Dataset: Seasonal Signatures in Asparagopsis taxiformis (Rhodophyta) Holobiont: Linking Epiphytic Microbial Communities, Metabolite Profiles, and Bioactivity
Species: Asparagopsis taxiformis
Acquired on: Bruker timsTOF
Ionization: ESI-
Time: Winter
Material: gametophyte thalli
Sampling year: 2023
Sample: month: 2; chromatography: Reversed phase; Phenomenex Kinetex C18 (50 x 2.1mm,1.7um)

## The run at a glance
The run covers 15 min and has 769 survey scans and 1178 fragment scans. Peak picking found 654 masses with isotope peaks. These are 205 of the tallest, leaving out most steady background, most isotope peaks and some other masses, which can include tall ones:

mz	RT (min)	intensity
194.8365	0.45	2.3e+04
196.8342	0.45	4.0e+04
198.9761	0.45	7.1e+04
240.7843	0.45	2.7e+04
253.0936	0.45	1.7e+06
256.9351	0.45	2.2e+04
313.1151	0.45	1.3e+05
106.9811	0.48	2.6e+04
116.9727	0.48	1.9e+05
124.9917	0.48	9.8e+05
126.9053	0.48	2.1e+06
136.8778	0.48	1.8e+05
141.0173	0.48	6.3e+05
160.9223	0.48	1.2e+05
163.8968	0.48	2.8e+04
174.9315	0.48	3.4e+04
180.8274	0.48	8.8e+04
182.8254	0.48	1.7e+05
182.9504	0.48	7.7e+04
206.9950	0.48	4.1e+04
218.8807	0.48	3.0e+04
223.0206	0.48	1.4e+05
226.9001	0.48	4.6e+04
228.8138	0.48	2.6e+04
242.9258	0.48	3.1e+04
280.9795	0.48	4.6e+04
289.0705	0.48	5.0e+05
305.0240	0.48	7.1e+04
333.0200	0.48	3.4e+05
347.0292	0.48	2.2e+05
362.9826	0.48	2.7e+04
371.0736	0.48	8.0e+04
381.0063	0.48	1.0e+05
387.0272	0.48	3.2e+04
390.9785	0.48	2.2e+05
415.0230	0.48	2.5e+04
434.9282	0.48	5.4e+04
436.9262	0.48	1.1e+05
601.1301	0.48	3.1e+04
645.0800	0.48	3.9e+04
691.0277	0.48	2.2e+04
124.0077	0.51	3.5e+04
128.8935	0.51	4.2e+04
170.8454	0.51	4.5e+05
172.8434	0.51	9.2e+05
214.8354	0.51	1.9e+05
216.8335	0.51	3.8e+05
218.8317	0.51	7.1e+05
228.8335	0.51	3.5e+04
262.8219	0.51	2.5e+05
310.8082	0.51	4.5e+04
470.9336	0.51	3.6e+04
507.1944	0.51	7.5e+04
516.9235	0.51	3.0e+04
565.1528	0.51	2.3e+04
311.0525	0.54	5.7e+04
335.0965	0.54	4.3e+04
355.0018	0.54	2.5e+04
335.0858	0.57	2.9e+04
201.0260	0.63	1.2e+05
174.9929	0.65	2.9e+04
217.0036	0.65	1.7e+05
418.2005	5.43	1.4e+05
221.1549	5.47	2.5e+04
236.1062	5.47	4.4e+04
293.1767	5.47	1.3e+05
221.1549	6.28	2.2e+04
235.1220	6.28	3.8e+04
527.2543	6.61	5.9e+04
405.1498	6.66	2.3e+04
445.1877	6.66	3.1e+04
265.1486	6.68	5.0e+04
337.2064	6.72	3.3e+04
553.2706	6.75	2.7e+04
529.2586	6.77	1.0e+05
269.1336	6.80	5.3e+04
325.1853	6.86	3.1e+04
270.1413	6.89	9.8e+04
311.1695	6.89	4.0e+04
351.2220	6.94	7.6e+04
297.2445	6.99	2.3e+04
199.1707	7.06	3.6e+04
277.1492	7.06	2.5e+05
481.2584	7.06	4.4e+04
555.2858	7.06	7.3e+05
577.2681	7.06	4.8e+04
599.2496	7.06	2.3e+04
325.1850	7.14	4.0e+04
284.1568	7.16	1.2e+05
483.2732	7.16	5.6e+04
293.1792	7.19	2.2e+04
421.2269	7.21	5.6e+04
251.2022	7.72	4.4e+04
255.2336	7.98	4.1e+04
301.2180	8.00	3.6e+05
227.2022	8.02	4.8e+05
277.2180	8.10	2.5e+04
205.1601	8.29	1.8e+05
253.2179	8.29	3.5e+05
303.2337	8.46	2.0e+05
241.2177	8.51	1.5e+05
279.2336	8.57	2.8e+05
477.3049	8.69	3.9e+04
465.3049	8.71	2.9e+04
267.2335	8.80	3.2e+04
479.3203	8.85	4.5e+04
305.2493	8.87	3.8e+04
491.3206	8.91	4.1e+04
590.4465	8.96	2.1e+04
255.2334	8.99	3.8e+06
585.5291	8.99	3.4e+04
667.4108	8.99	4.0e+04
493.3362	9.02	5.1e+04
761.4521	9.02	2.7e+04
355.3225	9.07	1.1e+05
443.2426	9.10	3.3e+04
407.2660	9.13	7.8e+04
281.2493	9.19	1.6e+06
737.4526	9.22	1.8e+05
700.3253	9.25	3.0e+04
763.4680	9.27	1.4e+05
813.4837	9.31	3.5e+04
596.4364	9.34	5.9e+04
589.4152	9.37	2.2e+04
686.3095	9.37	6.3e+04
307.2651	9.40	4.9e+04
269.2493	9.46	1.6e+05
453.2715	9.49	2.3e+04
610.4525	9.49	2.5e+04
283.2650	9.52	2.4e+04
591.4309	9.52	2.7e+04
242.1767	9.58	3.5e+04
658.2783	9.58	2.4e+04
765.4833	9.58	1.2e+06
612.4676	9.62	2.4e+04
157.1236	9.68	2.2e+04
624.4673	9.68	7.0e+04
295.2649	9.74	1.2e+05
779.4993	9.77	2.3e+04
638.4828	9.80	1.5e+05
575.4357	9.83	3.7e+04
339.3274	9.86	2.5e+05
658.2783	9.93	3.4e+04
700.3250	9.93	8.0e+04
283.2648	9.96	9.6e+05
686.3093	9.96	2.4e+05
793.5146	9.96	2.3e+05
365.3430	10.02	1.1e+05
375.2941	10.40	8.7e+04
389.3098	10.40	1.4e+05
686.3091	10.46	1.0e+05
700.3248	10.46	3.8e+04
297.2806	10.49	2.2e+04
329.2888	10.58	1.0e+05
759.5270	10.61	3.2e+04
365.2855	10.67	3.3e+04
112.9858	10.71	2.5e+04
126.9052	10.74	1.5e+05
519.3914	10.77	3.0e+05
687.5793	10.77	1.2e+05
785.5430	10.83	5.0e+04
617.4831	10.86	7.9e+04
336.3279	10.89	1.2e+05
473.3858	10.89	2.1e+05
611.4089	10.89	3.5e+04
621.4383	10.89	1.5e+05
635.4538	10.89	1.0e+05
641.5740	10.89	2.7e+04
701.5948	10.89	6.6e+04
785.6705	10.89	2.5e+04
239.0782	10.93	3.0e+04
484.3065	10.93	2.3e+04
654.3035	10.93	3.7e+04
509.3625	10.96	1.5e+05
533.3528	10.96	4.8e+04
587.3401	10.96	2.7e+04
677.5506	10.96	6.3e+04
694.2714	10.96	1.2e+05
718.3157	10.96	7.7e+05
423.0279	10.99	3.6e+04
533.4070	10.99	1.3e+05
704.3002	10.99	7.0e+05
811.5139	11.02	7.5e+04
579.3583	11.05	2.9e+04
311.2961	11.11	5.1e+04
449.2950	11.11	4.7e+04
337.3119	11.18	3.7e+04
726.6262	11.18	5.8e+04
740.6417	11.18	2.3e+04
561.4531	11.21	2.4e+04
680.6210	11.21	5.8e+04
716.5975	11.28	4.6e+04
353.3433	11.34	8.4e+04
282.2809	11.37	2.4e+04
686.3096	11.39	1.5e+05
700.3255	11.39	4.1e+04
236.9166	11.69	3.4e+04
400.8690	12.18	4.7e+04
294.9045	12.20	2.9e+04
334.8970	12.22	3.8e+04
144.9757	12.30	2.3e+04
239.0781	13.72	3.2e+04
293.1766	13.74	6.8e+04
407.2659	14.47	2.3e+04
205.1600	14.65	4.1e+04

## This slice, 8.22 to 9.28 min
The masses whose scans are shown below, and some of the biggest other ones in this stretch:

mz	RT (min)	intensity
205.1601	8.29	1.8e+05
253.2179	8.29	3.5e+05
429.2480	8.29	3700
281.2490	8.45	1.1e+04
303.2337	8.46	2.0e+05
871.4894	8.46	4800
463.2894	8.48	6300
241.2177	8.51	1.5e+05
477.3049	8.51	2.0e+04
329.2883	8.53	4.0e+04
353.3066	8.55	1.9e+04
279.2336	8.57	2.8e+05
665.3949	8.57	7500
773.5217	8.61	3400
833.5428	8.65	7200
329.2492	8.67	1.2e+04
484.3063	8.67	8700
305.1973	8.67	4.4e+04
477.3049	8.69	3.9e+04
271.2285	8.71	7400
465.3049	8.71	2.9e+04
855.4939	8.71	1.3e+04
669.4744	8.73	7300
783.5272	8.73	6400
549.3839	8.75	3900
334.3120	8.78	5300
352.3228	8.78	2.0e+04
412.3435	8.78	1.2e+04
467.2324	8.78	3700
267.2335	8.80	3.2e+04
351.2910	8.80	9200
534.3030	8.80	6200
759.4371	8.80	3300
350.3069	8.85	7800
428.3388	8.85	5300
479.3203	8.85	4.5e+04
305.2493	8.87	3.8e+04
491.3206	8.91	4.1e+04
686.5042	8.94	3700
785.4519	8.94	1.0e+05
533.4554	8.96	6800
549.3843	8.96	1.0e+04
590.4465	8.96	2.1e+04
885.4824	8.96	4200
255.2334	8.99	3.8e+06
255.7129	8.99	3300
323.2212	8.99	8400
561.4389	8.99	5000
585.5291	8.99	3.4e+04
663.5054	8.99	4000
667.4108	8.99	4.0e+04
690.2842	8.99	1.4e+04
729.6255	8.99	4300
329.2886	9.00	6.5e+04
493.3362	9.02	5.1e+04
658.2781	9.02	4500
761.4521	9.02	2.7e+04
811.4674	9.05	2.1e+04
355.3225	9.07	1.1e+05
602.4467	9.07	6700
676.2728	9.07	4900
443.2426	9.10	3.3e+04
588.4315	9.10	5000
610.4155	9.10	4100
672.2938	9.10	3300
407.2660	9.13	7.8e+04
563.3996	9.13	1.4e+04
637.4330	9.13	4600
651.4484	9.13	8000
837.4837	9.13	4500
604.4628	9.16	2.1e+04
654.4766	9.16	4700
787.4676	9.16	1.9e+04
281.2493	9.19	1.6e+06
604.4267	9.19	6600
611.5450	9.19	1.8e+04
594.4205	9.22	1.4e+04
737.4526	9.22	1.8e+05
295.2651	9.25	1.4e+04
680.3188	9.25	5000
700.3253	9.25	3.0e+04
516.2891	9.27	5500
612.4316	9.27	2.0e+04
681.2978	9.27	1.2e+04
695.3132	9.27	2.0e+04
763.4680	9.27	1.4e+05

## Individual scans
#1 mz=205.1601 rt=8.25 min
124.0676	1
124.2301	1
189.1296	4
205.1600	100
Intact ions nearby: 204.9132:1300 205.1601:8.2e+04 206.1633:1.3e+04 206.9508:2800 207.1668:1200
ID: The ion is C14H21O-. This scan alone may not settle the call.

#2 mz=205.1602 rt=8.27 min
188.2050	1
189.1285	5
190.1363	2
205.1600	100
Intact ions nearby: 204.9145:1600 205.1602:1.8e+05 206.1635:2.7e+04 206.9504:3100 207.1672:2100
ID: Likely formula C14H22O ([M-H]-, ion C14H21O-).
Candidates for C14H22O [M-H]-, with the chance of each: 2,4-di-tert-Butylphenol, CC(C)(C)c1ccc(O)c(C(C)(C)C)c1 0.48; 2,6-Di-tert-butylphenol, CC(C)(C)c1cccc(C(C)(C)C)c1O 0.24; 2,5-Di-tert-butylphenol, CC(C)(C)c1ccc(C(C)(C)C)c(O)c1 0.12; none of these 0.16
Peak formulas, by exact mass: m/z 205.1600 C14H21O- (precursor); m/z 190.1363 C13H18O-•; m/z 189.1285 C13H17O-

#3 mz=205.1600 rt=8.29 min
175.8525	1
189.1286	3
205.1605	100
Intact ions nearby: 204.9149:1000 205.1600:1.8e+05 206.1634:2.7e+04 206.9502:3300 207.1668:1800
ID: Likely formula C14H22O ([M-H]-, ion C14H21O-). This scan alone may not settle the call.
Candidates for C14H22O [M-H]-, with the chance of each: 2,4-di-tert-Butylphenol, CC(C)(C)c1ccc(O)c(C(C)(C)C)c1 0.30; 2,6-Di-tert-butylphenol, CC(C)(C)c1cccc(C(C)(C)C)c1O 0.17; 2,5-Di-tert-butylphenol, CC(C)(C)c1ccc(C(C)(C)C)c(O)c1 0.15; 3,5-Di-tert-butylphenol, CC(C)(C)c1cc(O)cc(C(C)(C)C)c1 0.07; 3,4-ditert-butylphenol, CC(C)(C)c1ccc(O)cc1C(C)(C)C 0.03; none of these 0.28
Peak formulas, by exact mass: m/z 205.1605 C14H21O- (precursor); m/z 189.1286 C13H17O-

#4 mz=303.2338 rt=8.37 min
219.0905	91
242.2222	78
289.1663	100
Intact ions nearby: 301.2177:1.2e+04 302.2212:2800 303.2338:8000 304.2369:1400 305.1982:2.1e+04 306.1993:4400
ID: Ion formula probably C20H31O2-. Much of the strong signal is not assigned to this ion.

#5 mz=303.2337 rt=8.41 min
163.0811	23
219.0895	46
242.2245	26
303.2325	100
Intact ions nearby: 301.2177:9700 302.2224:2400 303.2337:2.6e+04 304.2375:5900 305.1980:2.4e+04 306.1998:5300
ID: The ion is C20H31O2-. This scan alone may not settle the call.

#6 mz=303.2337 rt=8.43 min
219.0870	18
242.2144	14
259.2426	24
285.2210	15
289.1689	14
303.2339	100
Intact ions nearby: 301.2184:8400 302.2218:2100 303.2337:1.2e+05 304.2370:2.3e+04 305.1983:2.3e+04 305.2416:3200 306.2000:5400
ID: Likely formula C20H32O2 ([M-H]-, ion C20H31O2-).

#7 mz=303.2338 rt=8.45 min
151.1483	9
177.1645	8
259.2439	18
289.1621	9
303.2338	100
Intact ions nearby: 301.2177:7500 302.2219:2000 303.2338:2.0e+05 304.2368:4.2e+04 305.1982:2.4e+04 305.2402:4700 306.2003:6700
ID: Likely formula C20H32O2 ([M-H]-, ion C20H31O2-).
Peak formulas, by exact mass: m/z 303.2338 C20H31O2- (precursor); m/z 259.2439 C19H31-; m/z 177.1645 C13H21-

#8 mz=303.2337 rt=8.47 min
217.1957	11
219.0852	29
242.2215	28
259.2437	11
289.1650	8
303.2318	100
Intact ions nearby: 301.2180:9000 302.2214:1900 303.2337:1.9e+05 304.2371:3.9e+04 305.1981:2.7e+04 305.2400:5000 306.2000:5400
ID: Ion formula probably C20H31O2-.

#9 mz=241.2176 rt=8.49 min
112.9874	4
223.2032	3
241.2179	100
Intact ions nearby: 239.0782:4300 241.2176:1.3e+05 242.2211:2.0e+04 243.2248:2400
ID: The ion is C15H29O2-. This scan alone may not settle the call.

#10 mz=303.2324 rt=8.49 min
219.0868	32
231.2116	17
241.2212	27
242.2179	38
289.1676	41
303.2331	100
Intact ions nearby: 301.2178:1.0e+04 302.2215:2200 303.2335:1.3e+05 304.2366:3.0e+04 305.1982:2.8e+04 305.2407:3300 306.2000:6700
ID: Ion formula probably C20H31O2-. Much of the strong signal is not assigned to this ion.

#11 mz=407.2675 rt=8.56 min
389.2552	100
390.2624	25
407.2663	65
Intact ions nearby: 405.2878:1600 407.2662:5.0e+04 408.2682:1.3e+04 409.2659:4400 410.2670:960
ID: Ion formula probably C20H39O8-. This scan alone may not settle the call.
Peak formulas, by exact mass: m/z 407.2663 C20H39O8- (precursor); m/z 389.2552 C20H37O7-

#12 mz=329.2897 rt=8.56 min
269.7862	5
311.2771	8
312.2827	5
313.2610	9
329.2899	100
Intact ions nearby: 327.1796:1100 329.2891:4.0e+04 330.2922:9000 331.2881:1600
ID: Ion formula probably C20H41OS-. This scan alone may not settle the call.

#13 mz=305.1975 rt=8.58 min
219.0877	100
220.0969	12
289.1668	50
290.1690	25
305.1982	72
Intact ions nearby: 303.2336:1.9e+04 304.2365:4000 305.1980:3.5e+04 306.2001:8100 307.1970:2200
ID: Ion formula probably C15H29O6-. This scan alone may not settle the call.
Peak formulas, by exact mass: m/z 305.1982 C15H29O6- (precursor); m/z 289.1668 C14H25O6-; m/z 219.0877 C9H15O6-

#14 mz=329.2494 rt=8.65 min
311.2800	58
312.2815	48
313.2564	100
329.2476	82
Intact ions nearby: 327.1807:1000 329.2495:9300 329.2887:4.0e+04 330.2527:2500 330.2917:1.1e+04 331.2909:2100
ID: Ion formula probably C22H33O2-. This scan alone may not settle the call. The spectrum may be mixed.

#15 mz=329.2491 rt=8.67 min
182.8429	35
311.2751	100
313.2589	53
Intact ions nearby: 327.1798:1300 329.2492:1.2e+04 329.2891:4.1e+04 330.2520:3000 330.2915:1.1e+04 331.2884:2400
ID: Ion formula probably C22H33O2-. The spectrum may be mixed.

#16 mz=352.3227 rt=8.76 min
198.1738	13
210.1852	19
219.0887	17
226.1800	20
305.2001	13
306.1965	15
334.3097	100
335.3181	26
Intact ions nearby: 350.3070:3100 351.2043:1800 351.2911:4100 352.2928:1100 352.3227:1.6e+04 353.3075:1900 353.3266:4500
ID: The ion is C22H42NO2-. This scan alone may not settle the call.

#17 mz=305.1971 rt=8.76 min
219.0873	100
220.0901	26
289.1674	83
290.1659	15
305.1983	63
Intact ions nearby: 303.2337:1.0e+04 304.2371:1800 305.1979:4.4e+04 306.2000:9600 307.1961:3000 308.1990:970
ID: Ion formula probably C15H29O6-. This scan alone may not settle the call.

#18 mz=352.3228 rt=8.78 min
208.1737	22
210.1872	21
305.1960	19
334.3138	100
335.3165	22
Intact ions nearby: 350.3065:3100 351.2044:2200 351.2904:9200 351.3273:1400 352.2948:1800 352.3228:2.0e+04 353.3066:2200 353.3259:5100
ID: The ion is C22H42NO2-. This scan alone may not settle the call.

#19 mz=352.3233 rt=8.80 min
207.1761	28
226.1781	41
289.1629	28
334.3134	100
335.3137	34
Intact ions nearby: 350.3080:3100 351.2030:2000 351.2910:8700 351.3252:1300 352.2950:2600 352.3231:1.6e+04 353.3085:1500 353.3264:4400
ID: The ion is C22H42NO2-. This scan alone may not settle the call.

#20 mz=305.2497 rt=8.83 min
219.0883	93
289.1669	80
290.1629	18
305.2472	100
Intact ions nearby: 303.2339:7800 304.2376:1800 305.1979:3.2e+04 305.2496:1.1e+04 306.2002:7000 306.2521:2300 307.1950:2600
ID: Ion formula probably C20H33O2-. This scan alone may not settle the call. Much of the strong signal is not assigned to this ion. The spectrum may be mixed.

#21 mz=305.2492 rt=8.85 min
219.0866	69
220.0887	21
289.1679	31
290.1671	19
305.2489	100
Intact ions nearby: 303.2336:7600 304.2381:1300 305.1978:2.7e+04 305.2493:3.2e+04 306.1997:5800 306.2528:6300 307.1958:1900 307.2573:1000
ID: Ion formula probably C20H33O2-. This scan alone may not settle the call.

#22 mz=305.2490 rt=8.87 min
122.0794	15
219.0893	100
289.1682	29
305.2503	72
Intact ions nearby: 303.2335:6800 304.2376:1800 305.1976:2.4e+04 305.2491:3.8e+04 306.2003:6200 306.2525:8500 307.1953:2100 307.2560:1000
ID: Ion formula probably C20H33O2-. This scan alone may not settle the call. Much of the strong signal is not assigned to this ion.

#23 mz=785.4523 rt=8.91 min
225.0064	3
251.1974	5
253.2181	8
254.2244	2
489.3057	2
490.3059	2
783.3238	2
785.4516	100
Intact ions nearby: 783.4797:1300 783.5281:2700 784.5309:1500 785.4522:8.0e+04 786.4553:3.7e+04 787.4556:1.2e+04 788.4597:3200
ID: Lipid: SQDG 32:4 (C41H70O12S, [M-H]-).
Peak formulas, by exact mass: m/z 785.4516 C41H69O12S- (precursor); m/z 253.2181 C16H29O2-

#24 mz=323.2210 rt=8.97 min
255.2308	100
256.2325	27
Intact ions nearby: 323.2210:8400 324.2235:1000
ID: The ion is C17H32NaO4-. This ion alone may not settle the call.

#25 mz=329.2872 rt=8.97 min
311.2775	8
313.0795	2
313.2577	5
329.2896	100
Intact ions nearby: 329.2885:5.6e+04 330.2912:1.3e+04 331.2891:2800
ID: Ion formula probably C20H41OS-. This scan alone may not settle the call.
Peak formulas, by exact mass: m/z 329.2896 C20H41OS- (precursor); m/z 313.2577 C19H37OS-; m/z 311.2775 C20H39S-

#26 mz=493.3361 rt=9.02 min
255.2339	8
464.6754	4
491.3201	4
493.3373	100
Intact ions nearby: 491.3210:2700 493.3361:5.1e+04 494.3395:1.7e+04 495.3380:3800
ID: Ion formula probably C29H49O4S-.

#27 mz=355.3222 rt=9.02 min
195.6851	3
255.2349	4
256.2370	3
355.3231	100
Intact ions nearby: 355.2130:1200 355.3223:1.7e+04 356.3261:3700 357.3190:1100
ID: The ion is C22H43O3-. This scan alone may not settle the call.

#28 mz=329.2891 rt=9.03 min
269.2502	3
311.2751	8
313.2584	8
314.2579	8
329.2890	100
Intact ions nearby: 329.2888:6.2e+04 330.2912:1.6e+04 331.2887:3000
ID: Ion formula probably C20H41OS-. This scan alone may not settle the call.

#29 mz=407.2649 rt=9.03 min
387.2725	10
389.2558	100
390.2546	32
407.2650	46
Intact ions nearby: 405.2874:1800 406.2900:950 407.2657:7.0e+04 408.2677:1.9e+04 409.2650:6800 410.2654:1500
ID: The ion is C20H39O8-. This scan alone may not settle the call.
Peak formulas, by exact mass: m/z 407.2650 C20H39O8- (precursor); m/z 389.2558 C20H37O7-

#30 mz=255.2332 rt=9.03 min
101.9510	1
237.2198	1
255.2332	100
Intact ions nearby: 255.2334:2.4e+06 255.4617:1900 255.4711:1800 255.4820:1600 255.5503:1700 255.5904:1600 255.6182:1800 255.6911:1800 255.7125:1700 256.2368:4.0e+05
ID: The ion is C16H31O2-. This scan alone may not settle the call.

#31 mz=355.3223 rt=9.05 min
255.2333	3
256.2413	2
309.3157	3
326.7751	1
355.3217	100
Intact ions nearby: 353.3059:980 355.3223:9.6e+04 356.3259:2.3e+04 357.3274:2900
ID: The ion is C22H43O3-. Likely class: Fatty Acyls.
Peak formulas, by exact mass: m/z 355.3217 C22H43O3- (precursor); m/z 309.3157 C21H41O-; m/z 255.2333 C16H31O2-

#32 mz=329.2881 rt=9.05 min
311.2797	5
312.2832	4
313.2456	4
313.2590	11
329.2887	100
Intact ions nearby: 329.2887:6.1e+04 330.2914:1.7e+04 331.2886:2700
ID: Ion formula probably C20H41OS-. This scan alone may not settle the call.

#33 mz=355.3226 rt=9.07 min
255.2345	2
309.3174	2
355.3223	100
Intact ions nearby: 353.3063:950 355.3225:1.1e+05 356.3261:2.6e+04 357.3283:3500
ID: The ion is C22H43O3-.
Peak formulas, by exact mass: m/z 355.3223 C22H43O3- (precursor); m/z 309.3174 C21H41O-

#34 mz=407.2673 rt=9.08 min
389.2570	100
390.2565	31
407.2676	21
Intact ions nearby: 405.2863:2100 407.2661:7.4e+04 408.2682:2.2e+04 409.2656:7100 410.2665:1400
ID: The ion is C20H39O8-. This scan alone may not settle the call.

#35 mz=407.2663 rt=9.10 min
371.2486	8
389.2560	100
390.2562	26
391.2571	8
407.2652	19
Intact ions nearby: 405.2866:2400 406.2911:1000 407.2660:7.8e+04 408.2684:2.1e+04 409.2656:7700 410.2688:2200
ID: The ion is C20H39O8-. This scan alone may not settle the call.
Peak formulas, by exact mass: m/z 407.2652 C20H39O8- (precursor); m/z 389.2560 C20H37O7-

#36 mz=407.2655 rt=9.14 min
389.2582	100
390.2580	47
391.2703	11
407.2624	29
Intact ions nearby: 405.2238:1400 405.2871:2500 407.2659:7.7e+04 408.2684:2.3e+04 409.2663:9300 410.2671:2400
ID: The ion is C20H39O8-. This scan alone may not settle the call.

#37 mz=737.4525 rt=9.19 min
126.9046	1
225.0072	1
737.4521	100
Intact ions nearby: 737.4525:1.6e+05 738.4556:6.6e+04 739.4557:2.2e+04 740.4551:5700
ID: A weak lead: SQDG 28:0, C37H70O12S, [M-H]-.
Peak formulas, by exact mass: m/z 737.4521 C37H69O12S- (precursor); m/z 225.0072 C6H9O7S-

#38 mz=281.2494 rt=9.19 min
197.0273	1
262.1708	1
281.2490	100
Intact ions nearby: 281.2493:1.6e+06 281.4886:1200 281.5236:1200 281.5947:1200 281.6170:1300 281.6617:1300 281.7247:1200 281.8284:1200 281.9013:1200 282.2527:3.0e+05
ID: The ion is C18H33O2-. This scan alone may not settle the call.

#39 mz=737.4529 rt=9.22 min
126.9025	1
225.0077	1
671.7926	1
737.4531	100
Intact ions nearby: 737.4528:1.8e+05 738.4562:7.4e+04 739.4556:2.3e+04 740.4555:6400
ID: A weak lead: SQDG 28:0, C37H70O12S, [M-H]-.

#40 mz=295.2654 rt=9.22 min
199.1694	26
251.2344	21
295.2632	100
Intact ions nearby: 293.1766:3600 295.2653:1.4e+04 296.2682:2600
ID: Ion formula probably C19H35O2-. This scan alone may not settle the call.

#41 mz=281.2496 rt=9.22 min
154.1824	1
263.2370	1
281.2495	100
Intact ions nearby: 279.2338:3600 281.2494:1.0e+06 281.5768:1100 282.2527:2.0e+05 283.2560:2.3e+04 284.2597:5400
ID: The ion is C18H33O2-. This scan alone may not settle the call.

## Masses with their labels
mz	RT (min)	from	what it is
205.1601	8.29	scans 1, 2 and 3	probably C14H22O [M-H]-
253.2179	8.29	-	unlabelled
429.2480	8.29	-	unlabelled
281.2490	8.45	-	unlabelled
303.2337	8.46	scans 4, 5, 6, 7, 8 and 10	probably C20H32O2 [M-H]-
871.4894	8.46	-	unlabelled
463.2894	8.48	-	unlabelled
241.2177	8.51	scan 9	probably C15H29O2-
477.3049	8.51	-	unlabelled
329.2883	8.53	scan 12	tentatively C20H41OS-
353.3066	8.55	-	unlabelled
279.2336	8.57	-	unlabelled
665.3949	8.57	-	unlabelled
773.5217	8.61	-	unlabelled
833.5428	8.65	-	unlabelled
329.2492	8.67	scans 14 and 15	tentatively C22H33O2- (the spectrum may be mixed)
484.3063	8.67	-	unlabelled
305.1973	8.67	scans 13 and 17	tentatively C15H29O6-
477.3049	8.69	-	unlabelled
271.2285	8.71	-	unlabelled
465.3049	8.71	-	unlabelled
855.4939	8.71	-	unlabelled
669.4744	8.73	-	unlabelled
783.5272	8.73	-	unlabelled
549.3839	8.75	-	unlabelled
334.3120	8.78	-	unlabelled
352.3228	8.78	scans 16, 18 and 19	probably C22H42NO2-
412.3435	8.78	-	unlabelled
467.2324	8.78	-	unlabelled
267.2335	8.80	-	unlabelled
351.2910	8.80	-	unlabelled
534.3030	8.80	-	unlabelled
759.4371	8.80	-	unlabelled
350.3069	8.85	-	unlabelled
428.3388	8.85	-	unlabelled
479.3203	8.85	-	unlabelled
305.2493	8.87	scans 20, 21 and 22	tentatively C20H33O2- (the spectrum may be mixed)
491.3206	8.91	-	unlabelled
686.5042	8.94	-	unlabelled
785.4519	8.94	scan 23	SQDG 32:4, C41H70O12S [M-H]-
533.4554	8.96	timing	probably [2M+Na-2H]- of the molecule that gives 255.2334 (C16H32O2)
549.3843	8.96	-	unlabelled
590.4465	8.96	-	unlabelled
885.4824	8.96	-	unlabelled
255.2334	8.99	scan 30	probably C16H31O2-, which with 323.2212 and 533.4554 fits [M-H]- of C16H32O2
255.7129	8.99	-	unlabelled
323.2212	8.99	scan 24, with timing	probably [M-H+HCOONa]- of the molecule that gives 255.2334 (C16H32O2)
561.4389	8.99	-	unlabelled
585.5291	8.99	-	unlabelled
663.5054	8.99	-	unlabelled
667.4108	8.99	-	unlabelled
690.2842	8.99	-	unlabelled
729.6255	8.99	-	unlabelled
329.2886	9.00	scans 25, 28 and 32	tentatively C20H41OS-
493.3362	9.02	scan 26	tentatively C29H49O4S-
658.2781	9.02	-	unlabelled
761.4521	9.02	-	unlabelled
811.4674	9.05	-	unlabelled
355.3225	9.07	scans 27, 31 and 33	probably C22H43O3-
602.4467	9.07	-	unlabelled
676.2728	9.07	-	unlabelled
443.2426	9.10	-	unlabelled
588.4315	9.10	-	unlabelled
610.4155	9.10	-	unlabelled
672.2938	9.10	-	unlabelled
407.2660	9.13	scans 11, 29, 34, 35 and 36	tentatively C20H39O8-
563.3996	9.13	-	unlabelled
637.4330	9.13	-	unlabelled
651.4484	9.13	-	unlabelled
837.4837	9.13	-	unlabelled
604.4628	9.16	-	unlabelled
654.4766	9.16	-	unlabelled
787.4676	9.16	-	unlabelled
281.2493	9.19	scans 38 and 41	probably C18H33O2-
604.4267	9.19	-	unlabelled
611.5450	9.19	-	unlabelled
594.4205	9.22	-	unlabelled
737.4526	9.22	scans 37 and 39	tentatively SQDG 28:0, C37H70O12S [M-H]-
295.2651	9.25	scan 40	tentatively C19H35O2-
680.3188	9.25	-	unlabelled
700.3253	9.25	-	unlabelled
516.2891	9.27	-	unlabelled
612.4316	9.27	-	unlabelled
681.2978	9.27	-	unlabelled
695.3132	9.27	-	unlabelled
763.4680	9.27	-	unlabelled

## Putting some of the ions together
- At 8.99 min, 3 masses probably come from one molecule, C16H32O2: 255.2334 [M-H]-, 323.2212 [M-H+HCOONa]- and 533.4554 [2M+Na-2H]-.